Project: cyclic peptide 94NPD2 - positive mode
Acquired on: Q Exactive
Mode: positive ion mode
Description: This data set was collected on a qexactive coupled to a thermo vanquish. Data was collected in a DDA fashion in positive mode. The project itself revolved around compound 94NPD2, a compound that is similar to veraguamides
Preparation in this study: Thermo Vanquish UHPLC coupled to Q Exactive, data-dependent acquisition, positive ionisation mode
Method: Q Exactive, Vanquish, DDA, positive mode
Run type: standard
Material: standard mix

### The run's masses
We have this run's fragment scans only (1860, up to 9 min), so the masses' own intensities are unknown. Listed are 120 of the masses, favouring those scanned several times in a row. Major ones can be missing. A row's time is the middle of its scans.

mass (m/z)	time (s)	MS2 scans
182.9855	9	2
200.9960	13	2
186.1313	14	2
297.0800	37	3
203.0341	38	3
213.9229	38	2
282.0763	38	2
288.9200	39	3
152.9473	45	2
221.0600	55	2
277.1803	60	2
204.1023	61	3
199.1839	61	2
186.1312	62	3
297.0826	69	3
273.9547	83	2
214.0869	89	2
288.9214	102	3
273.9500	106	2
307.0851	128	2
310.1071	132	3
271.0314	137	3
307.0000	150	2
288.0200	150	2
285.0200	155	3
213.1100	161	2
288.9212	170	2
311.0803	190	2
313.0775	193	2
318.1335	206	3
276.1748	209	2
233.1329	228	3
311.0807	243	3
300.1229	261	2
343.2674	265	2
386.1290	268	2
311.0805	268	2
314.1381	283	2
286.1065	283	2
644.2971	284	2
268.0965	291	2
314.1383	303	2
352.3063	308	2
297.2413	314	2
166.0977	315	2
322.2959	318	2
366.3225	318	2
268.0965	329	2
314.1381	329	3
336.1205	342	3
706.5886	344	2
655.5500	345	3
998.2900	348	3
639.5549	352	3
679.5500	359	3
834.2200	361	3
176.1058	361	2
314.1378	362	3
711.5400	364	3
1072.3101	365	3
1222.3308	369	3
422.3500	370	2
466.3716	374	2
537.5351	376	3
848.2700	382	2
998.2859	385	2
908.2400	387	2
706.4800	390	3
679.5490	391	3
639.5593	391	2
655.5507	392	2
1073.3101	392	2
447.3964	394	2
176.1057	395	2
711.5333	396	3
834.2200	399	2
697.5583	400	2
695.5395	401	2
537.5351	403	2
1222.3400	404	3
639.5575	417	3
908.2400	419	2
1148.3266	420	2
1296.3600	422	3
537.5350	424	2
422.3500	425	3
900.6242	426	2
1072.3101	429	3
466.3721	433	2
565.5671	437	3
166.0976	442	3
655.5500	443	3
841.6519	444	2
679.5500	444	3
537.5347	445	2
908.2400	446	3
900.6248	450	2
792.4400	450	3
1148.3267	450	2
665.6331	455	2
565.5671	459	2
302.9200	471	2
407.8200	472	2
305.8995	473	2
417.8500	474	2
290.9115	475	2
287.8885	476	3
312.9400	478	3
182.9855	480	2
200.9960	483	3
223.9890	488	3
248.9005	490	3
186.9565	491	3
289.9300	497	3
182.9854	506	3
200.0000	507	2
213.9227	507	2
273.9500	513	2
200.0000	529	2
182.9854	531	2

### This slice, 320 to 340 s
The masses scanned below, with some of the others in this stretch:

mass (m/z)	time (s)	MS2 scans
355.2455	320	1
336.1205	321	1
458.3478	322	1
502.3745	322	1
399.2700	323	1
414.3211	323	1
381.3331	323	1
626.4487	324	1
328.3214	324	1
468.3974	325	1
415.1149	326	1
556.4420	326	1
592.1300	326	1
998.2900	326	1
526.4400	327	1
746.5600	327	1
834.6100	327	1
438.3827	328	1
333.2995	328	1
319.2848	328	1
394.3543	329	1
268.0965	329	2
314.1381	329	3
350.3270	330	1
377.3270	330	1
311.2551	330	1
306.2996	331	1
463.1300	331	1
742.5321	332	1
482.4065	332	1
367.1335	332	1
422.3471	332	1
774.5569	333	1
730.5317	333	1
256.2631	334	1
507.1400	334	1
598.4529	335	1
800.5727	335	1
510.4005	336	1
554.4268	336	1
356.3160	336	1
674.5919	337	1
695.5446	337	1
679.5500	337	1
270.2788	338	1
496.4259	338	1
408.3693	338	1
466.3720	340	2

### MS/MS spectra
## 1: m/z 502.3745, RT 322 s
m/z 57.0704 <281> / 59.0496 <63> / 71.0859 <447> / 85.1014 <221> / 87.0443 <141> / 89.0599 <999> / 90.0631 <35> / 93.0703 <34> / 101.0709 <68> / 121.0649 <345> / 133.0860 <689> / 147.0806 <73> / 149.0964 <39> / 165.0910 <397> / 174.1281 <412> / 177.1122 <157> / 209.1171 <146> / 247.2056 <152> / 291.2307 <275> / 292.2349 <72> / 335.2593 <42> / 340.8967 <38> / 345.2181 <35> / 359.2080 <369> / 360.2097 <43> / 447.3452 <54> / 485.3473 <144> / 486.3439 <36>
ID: Ion formula C27H52NO7+; adduct and structure open. Estimated probability 1.00.
Peak assignments:
- 485.3473 C27H49O7+ (NH3 lost)
- 359.2080 C18H31O7+
- 247.2056 C17H27O+
- 209.1171 C12H17O3+
- 174.1281 C12H16N+
- 165.0910 C10H13O2+
- 147.0806 C10H11O+
- 121.0649 C8H9O+
- 87.0443 C4H7O2+
- 85.1014 C6H13+
- 71.0859 C5H11+
- 59.0496 C3H7O+
- 57.0704 C4H9+

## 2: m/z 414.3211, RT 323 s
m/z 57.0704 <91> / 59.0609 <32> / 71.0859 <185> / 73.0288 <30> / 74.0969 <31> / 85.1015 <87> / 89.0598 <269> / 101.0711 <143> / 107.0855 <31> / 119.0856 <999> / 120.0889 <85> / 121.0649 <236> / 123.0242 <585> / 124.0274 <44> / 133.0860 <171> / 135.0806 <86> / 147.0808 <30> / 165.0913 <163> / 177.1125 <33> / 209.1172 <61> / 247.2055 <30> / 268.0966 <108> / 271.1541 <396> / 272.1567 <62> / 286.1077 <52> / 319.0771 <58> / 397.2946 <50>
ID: C23H44NO5+; most likely C23H40O5 as [M+NH4]+. No structure assigned. Estimated probability 0.93.
Peak assignments:
- 397.2946 C23H41O5+ (NH3 lost)
- 271.1541 C14H23O5+
- 209.1172 C12H17O3+
- 165.0913 C10H13O2+
- 135.0806 C9H11O+
- 121.0649 C8H9O+
- 119.0856 C9H11+
- 85.1015 C6H13+
- 71.0859 C5H11+
- 57.0704 C4H9+
Ranked candidates for C23H40O5 [M+NH4]+:
- nonoxynol 4, CCCCCCCCCc1ccc(OCCOCCOCCOCCO)cc1 (8%)
- CCCCCCC(C)(C)c1ccc(OCCOCCOCCOCCO)cc1 (5%)
- not listed (87%)

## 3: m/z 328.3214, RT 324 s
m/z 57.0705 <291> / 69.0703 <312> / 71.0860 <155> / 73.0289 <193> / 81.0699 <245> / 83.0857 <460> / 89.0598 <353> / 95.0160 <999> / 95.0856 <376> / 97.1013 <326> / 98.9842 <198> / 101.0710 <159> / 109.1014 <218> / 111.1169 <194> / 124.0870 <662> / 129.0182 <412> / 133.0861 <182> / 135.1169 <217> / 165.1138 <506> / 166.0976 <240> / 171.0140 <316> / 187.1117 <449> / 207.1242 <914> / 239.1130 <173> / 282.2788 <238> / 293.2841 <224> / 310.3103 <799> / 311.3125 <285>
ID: Tentative composition C20H42NO2+.

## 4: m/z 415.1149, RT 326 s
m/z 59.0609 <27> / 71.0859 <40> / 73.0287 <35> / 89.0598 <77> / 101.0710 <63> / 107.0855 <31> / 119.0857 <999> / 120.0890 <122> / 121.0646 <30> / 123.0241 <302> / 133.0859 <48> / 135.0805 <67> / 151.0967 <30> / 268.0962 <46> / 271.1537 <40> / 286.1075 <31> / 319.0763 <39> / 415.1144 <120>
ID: Low-mass fragments fit 119.0857 C9H11+, 101.0710 C4H9N2O+, 89.0598 C4H9O2+. Tentative formulas, best first: C20H19N2O8+, score 0.12.

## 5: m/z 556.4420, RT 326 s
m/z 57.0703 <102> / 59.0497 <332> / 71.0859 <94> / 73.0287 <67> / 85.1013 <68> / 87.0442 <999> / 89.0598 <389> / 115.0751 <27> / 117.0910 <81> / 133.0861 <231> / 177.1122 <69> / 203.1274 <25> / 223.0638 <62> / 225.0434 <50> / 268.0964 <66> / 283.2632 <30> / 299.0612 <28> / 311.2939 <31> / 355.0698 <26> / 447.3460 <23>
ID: Tentatively Octaethylene glycol monododecyl ether, CCCCCCCCCCCCOCCOCCOCCOCCOCCOCCOCCOCCO or a related isomer (C28H58O9, [M+NH4]+). Estimated probability 0.66.
Peak assignments:
- 177.1122 C8H17O4+
- 133.0861 C6H13O3+
- 117.0910 C6H13O2+
- 89.0598 C4H9O2+
- 87.0442 C4H7O2+
- 85.1013 C6H13+
- 73.0287 C3H5O2+
- 71.0859 C5H11+
- 59.0497 C3H7O+
- 57.0703 C4H9+

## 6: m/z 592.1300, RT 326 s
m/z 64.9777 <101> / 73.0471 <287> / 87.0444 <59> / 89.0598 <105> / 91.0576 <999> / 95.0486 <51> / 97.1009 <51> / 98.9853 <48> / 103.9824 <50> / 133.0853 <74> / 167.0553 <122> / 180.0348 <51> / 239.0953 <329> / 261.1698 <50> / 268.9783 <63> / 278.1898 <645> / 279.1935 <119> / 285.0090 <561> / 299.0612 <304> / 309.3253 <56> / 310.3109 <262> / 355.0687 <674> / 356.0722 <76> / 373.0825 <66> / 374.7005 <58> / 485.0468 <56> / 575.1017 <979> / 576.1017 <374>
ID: Precursor loses NH3 to 575.1017. Low-mass fragments fit 97.1009 C7H13+, 89.0598 C4H9O2+, 87.0444 C4H7O2+.

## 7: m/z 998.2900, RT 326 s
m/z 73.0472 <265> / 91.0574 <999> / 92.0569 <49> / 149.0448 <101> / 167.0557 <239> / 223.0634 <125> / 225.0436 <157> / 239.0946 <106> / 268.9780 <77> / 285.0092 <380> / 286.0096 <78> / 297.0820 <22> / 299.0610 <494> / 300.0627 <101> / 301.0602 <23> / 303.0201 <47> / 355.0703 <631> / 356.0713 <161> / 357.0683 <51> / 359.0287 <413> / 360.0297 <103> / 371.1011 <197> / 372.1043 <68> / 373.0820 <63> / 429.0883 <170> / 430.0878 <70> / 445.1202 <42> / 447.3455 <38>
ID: Likely siloxane background ion. Estimated probability 0.95.

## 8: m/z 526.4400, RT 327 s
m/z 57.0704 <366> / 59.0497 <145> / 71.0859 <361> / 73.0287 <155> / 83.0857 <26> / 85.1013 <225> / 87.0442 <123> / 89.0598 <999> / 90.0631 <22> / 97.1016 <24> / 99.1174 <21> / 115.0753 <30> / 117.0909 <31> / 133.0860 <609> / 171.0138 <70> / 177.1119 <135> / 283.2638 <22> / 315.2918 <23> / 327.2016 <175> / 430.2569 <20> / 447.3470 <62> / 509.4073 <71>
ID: Low-mass fragments fit 89.0598 C4H9O2+, 87.0442 C4H7O2+, 85.1013 C6H13+, 73.0287 C3H5O2+, 71.0859 C5H11+, 59.0497 C3H7O+, 57.0704 C4H9+.

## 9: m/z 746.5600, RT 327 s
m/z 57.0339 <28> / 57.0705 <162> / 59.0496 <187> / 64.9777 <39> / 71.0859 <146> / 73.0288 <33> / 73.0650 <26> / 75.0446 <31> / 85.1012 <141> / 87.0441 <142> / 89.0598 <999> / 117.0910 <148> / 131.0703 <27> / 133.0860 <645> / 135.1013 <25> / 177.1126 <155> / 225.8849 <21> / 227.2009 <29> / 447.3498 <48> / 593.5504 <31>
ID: C37H80NO13+; most likely C37H76O13 as [M+NH4]+. No structure assigned. Estimated probability 0.85.
Peak assignments:
- 177.1126 C8H17O4+
- 133.0860 C6H13O3+
- 117.0910 C6H13O2+
- 89.0598 C4H9O2+
- 87.0441 C4H7O2+
- 85.1012 C6H13+
- 71.0859 C5H11+
- 59.0496 C3H7O+
- 57.0705 C4H9+
Ranked candidates for C37H76O13 [M+NH4]+:
- CCCCCCCCCCCCCOCCOCCOCCOCCOCCOCCOCCOCCOCCOCCOCCOCCO (46%)
- CC(C)CCCCCCCCCCOCCOCCOCCOCCOCCOCCOCCOCCOCCOCCOCCOCCO (4%)
- not listed (50%)

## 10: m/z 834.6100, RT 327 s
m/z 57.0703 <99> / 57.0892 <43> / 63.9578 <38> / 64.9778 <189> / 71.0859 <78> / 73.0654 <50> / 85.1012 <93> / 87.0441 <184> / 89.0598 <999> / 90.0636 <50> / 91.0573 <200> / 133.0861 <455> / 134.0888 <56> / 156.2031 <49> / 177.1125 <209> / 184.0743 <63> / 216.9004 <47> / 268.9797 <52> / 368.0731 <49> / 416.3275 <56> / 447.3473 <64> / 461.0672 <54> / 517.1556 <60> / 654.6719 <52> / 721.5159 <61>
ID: Tentatively CCCCCCCCCCCCCOCCOCCOCCOCCOCCOCCOCCOCCOCCOCCOCCOCCOCCOCCO or a related isomer (C41H84O15, [M+NH4]+). Estimated probability 0.61.
Peak assignments:
- 721.5159 C38H73O12+
- 447.3473 C28H47O4+
- 177.1125 C8H17O4+
- 133.0861 C6H13O3+
- 89.0598 C4H9O2+
- 87.0441 C4H7O2+
- 85.1012 C6H13+
- 73.0654 C4H9O+
- 71.0859 C5H11+
- 57.0703 C4H9+

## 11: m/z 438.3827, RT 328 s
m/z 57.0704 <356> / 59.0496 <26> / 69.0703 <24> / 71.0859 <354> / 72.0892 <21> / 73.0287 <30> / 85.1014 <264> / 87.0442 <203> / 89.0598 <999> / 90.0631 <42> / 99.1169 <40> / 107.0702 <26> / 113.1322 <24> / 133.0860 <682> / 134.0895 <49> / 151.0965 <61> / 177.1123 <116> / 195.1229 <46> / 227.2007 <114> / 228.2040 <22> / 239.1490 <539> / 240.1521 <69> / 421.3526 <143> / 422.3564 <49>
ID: C23H52NO6+; most likely C23H48O6 as [M+NH4]+. No structure assigned. Estimated probability 0.96. Class: Organooxygen compounds.
Peak assignments:
- 421.3526 C23H49O6+ (NH3 lost)
- 239.1490 C10H23O6+
- 227.2007 C14H27O2+
- 195.1229 C8H19O5+
- 151.0965 C6H15O4+
- 87.0442 C4H7O2+
- 85.1014 C6H13+
- 71.0859 C5H11+
- 57.0704 C4H9+
Ranked candidates for C23H48O6 [M+NH4]+:
- 2-[2-[2-[2-(2-tridecoxyethoxy)ethoxy]ethoxy]ethoxy]ethanol, CCCCCCCCCCCCCOCCOCCOCCOCCOCCO (49%)
- not listed (51%)

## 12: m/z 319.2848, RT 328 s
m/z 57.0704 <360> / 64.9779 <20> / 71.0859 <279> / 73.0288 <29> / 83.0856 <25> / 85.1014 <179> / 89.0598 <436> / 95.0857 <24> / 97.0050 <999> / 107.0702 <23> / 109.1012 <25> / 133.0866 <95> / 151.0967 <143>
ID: Tentatively Triethylene Glycol Monododecyl Ether, CCCCCCCCCCCCOCCOCCOCCO or a related isomer (C18H38O4, [M+H]+). Estimated probability 0.50. Class: Organooxygen compounds.
Peak assignments:
- 151.0967 C6H15O4+
- 85.1014 C6H13+
- 71.0859 C5H11+
- 57.0704 C4H9+

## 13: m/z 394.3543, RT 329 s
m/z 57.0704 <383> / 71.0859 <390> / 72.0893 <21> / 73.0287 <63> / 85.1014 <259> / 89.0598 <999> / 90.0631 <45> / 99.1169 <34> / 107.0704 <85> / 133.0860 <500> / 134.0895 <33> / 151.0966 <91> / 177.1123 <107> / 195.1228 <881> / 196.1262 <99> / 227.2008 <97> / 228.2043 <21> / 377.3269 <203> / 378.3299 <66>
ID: C21H48NO5+; most likely C21H44O5 as [M+NH4]+. No structure assigned. Estimated probability 0.99.
Peak assignments:
- 377.3269 C21H45O5+ (NH3 lost)
- 195.1228 C8H19O5+
- 151.0966 C6H15O4+
- 107.0704 C4H11O3+
- 85.1014 C6H13+
- 73.0287 C3H5O2+
- 71.0859 C5H11+
- 57.0704 C4H9+

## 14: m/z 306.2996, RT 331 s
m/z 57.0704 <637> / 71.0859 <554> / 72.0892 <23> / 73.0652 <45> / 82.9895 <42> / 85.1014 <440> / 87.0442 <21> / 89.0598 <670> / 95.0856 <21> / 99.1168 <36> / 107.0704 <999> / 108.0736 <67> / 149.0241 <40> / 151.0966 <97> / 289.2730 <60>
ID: C17H40NO3+; most likely C17H36O3 as [M+NH4]+. No structure assigned. Estimated probability 0.97.
Peak assignments:
- 289.2730 C17H37O3+ (NH3 lost)
- 107.0704 C4H11O3+
- 85.1014 C6H13+
- 73.0652 C4H9O+
- 71.0859 C5H11+
- 57.0704 C4H9+
Ranked candidates for C17H36O3 [M+NH4]+:
- 2-(2-tridecoxyethoxy)ethanol, CCCCCCCCCCCCCOCCOCCO (16%)
- not listed (84%)

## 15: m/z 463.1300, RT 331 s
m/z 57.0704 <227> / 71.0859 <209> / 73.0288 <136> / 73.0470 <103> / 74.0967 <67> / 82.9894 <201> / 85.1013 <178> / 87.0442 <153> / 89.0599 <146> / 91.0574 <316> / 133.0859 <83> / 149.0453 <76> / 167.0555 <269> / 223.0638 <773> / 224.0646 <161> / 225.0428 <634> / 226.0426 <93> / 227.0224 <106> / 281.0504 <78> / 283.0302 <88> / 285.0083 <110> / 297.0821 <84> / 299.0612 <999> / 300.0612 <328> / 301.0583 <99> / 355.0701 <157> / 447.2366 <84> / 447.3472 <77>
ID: Likely siloxane background ion. Estimated probability 0.99.

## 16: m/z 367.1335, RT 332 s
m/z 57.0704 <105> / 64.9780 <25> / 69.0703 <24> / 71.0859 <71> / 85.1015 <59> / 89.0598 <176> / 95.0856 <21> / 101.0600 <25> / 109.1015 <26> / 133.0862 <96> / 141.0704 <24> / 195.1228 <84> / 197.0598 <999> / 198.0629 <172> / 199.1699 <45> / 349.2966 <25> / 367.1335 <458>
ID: Tentative composition C25H19O3+. Estimated probability 0.69.
Peak assignments:
- 367.1335 C25H19O3+ precursor
- 197.0598 C13H9O2+
Ranked candidates for C25H18O3 [M+H]+:
- bis(4-phenoxyphenyl)methanone, O=C(c1ccc(Oc2ccccc2)cc1)c1ccc(Oc2ccccc2)cc1 (28%)
- bis[4-(4-hydroxyphenyl)phenyl]methanone, O=C(c1ccc(-c2ccc(O)cc2)cc1)c1ccc(-c2ccc(O)cc2)cc1 (15%)
- bis(4-hydroxy-3-phenylphenyl)methanone, O=C(c1ccc(O)c(-c2ccccc2)c1)c1ccc(O)c(-c2ccccc2)c1 (7%)
- bis(4-hydroxy-2-phenylphenyl)methanone, O=C(c1ccc(O)cc1-c1ccccc1)c1ccc(O)cc1-c1ccccc1 (5%)
- not listed (45%)

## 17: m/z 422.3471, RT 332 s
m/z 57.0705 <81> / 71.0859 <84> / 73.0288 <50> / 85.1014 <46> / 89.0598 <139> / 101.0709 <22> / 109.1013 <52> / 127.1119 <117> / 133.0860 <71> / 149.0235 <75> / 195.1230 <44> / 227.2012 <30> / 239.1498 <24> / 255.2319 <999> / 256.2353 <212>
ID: Tentative composition C22H48NO6+. Much of the strong signal is not assigned to this ion.

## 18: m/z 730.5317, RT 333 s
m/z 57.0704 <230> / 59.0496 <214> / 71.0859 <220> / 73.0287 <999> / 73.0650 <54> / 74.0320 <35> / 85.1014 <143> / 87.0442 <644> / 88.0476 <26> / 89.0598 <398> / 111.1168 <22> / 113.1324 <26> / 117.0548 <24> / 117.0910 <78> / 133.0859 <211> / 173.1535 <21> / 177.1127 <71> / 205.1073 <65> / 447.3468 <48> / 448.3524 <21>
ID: Tentative composition C36H76NO13+. The call may need more than this one scan. Estimated probability 0.60.
Peak assignments:
- 205.1073 C9H17O5+
- 177.1127 C8H17O4+
- 133.0859 C6H13O3+
- 117.0910 C6H13O2+
- 89.0598 C4H9O2+
- 87.0442 C4H7O2+
- 85.1014 C6H13+
- 73.0650 C4H9O+
- 73.0287 C3H5O2+
- 71.0859 C5H11+
- 59.0496 C3H7O+
- 57.0704 C4H9+

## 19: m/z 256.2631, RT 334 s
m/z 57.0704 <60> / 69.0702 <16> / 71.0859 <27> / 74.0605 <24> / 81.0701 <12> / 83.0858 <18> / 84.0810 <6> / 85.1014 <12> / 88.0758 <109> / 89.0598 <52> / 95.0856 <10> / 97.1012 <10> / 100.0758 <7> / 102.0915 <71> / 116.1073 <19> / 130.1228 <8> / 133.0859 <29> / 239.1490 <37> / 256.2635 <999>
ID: Likely Palmitamide, CCCCCCCCCCCCCCCC(N)=O or a close isomer (C16H33NO, [M+H]+). Estimated probability 0.85. Class: Fatty Acyls.
Peak assignments:
- 256.2635 C16H34NO+ precursor
- 130.1228 C7H16NO+
- 116.1073 C6H14NO+
- 102.0915 C5H12NO+
- 100.0758 C5H10NO+
- 97.1012 C7H13+
- 95.0856 C7H11+
- 88.0758 C4H10NO+
- 85.1014 C6H13+
- 84.0810 C5H10N+
- 83.0858 C6H11+
- 81.0701 C6H9+
- 74.0605 C3H8NO+
- 71.0859 C5H11+
- 69.0702 C5H9+
- 57.0704 C4H9+

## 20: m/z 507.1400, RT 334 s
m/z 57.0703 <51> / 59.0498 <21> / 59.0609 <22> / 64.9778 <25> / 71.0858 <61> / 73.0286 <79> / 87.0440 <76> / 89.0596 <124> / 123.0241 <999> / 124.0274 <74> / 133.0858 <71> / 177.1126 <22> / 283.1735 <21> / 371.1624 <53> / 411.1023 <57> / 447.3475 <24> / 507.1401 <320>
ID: Low-mass fragments fit 89.0596 C4H9O2+, 87.0440 C4H7O2+, 73.0286 C3H5O2+, 71.0858 C5H11+, 57.0703 C4H9+.

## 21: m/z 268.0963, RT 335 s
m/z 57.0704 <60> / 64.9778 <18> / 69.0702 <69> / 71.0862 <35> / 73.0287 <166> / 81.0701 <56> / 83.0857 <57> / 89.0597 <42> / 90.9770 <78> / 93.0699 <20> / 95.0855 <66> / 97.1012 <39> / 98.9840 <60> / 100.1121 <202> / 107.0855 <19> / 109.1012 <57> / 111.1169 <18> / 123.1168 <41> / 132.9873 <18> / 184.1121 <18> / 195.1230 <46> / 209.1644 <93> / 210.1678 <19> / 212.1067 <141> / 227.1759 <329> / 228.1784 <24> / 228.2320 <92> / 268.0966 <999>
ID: Tentative composition C16H14NO3+. The call may need more than this one scan.

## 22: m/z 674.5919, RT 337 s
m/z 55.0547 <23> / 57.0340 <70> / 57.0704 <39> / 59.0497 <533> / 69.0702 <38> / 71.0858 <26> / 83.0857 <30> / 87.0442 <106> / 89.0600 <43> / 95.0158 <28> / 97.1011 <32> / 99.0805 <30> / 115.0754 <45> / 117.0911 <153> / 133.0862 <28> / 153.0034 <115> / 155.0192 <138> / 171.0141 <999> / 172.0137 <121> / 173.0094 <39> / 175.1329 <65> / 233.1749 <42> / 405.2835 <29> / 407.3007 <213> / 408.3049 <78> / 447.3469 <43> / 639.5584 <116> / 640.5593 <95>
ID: Precursor loses H2O + NH3 to 639.5584. Low-mass fragments fit 87.0442 C4H7O2+, 59.0497 C3H7O+, 57.0340 C3H5O+.

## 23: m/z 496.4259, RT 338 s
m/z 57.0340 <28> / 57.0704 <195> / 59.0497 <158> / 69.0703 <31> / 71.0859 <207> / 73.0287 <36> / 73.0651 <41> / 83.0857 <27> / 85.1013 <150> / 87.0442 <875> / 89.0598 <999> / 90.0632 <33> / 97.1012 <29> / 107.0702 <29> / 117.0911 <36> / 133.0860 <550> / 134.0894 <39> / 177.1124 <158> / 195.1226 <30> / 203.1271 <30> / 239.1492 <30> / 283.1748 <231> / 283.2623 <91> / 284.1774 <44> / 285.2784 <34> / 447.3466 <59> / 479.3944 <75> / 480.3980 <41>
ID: Low-mass fragments fit 89.0598 C4H9O2+, 87.0442 C4H7O2+, 85.1013 C6H13+, 71.0859 C5H11+, 59.0497 C3H7O+, 57.0704 C4H9+.

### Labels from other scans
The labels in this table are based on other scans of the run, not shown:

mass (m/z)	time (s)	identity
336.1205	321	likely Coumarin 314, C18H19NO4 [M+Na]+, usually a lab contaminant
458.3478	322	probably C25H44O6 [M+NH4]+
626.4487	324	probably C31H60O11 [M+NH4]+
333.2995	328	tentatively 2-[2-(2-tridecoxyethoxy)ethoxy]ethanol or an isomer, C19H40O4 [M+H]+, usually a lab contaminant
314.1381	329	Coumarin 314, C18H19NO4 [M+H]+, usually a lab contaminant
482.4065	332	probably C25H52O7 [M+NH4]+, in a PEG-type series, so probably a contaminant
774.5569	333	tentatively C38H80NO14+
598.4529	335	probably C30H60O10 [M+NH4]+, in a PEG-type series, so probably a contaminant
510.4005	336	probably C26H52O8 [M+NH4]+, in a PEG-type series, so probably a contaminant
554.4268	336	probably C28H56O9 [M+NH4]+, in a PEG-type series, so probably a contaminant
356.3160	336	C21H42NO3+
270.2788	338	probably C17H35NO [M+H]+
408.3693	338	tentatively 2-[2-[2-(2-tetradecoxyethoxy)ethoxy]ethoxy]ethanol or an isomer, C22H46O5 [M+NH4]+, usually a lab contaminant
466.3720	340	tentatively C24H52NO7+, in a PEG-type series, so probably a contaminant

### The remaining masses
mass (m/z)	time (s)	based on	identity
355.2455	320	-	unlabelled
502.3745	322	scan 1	C27H52NO7+
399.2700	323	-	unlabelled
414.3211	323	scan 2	probably C23H40O5 [M+NH4]+
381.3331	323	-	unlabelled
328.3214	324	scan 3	tentatively C20H42NO2+
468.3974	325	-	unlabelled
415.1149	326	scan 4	unlabelled
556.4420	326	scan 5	tentatively Octaethylene glycol monododecyl ether or an isomer, C28H58O9 [M+NH4]+, usually a lab contaminant
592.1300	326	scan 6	unlabelled
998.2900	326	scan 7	probably a siloxane background ion
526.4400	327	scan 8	unlabelled
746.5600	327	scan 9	probably C37H76O13 [M+NH4]+
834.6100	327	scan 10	tentatively CCCCCCCCCCCCCOCCOCCOCCOCCOCCOCCOCCOCCOCCOCCOCCOCCOCCOCCO or an isomer, C41H84O15 [M+NH4]+, usually a lab contaminant
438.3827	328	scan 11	probably C23H48O6 [M+NH4]+, in a PEG-type series, so probably a contaminant
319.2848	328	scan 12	tentatively Triethylene Glycol Monododecyl Ether or an isomer, C18H38O4 [M+H]+, usually a lab contaminant
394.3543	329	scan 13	probably C21H44O5 [M+NH4]+, in a PEG-type series, so probably a contaminant
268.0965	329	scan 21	tentatively C16H14NO3+
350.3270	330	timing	probably [M+NH4]+ of the molecule that gives 333.2995 (tentatively 2-[2-(2-tridecoxyethoxy)ethoxy]ethanol or an isomer), usually a lab contaminant
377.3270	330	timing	probably [M+H]+ of the molecule that gives 394.3543 (C21H44O5), in a PEG-type series, so probably a contaminant
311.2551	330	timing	probably [M+Na]+ of the molecule that gives 306.2996 (C17H36O3), in a PEG-type series, so probably a contaminant
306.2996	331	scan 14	probably C17H36O3 [M+NH4]+, in a PEG-type series, so probably a contaminant
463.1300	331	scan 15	probably a siloxane background ion
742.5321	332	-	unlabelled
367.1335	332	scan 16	tentatively C25H19O3+
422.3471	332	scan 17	tentatively C22H48NO6+ (the spectrum may be mixed), in a PEG-type series, so probably a contaminant
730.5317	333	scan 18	tentatively C36H76NO13+
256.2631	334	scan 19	likely Palmitamide or an isomer, C16H33NO [M+H]+, usually a lab contaminant
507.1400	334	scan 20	unlabelled
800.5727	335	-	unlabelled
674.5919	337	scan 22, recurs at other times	unlabelled (perhaps background, or a peak's tail)
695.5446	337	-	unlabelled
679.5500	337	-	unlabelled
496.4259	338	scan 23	unlabelled

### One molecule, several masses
- At 328 s, 2 masses probably come from one molecule, tentatively 2-[2-(2-tridecoxyethoxy)ethoxy]ethanol or an isomer (C19H40O4), usually a lab contaminant: 333.2995 [M+H]+ and 350.3270 [M+NH4]+.
- At 329 s, 2 masses probably come from one molecule, C21H44O5, in a PEG-type series, so probably a contaminant: 394.3543 [M+NH4]+ and 377.3270 [M+H]+.
- At 331 s, 2 masses probably come from one molecule, C17H36O3, in a PEG-type series, so probably a contaminant: 306.2996 [M+NH4]+ and 311.2551 [M+Na]+.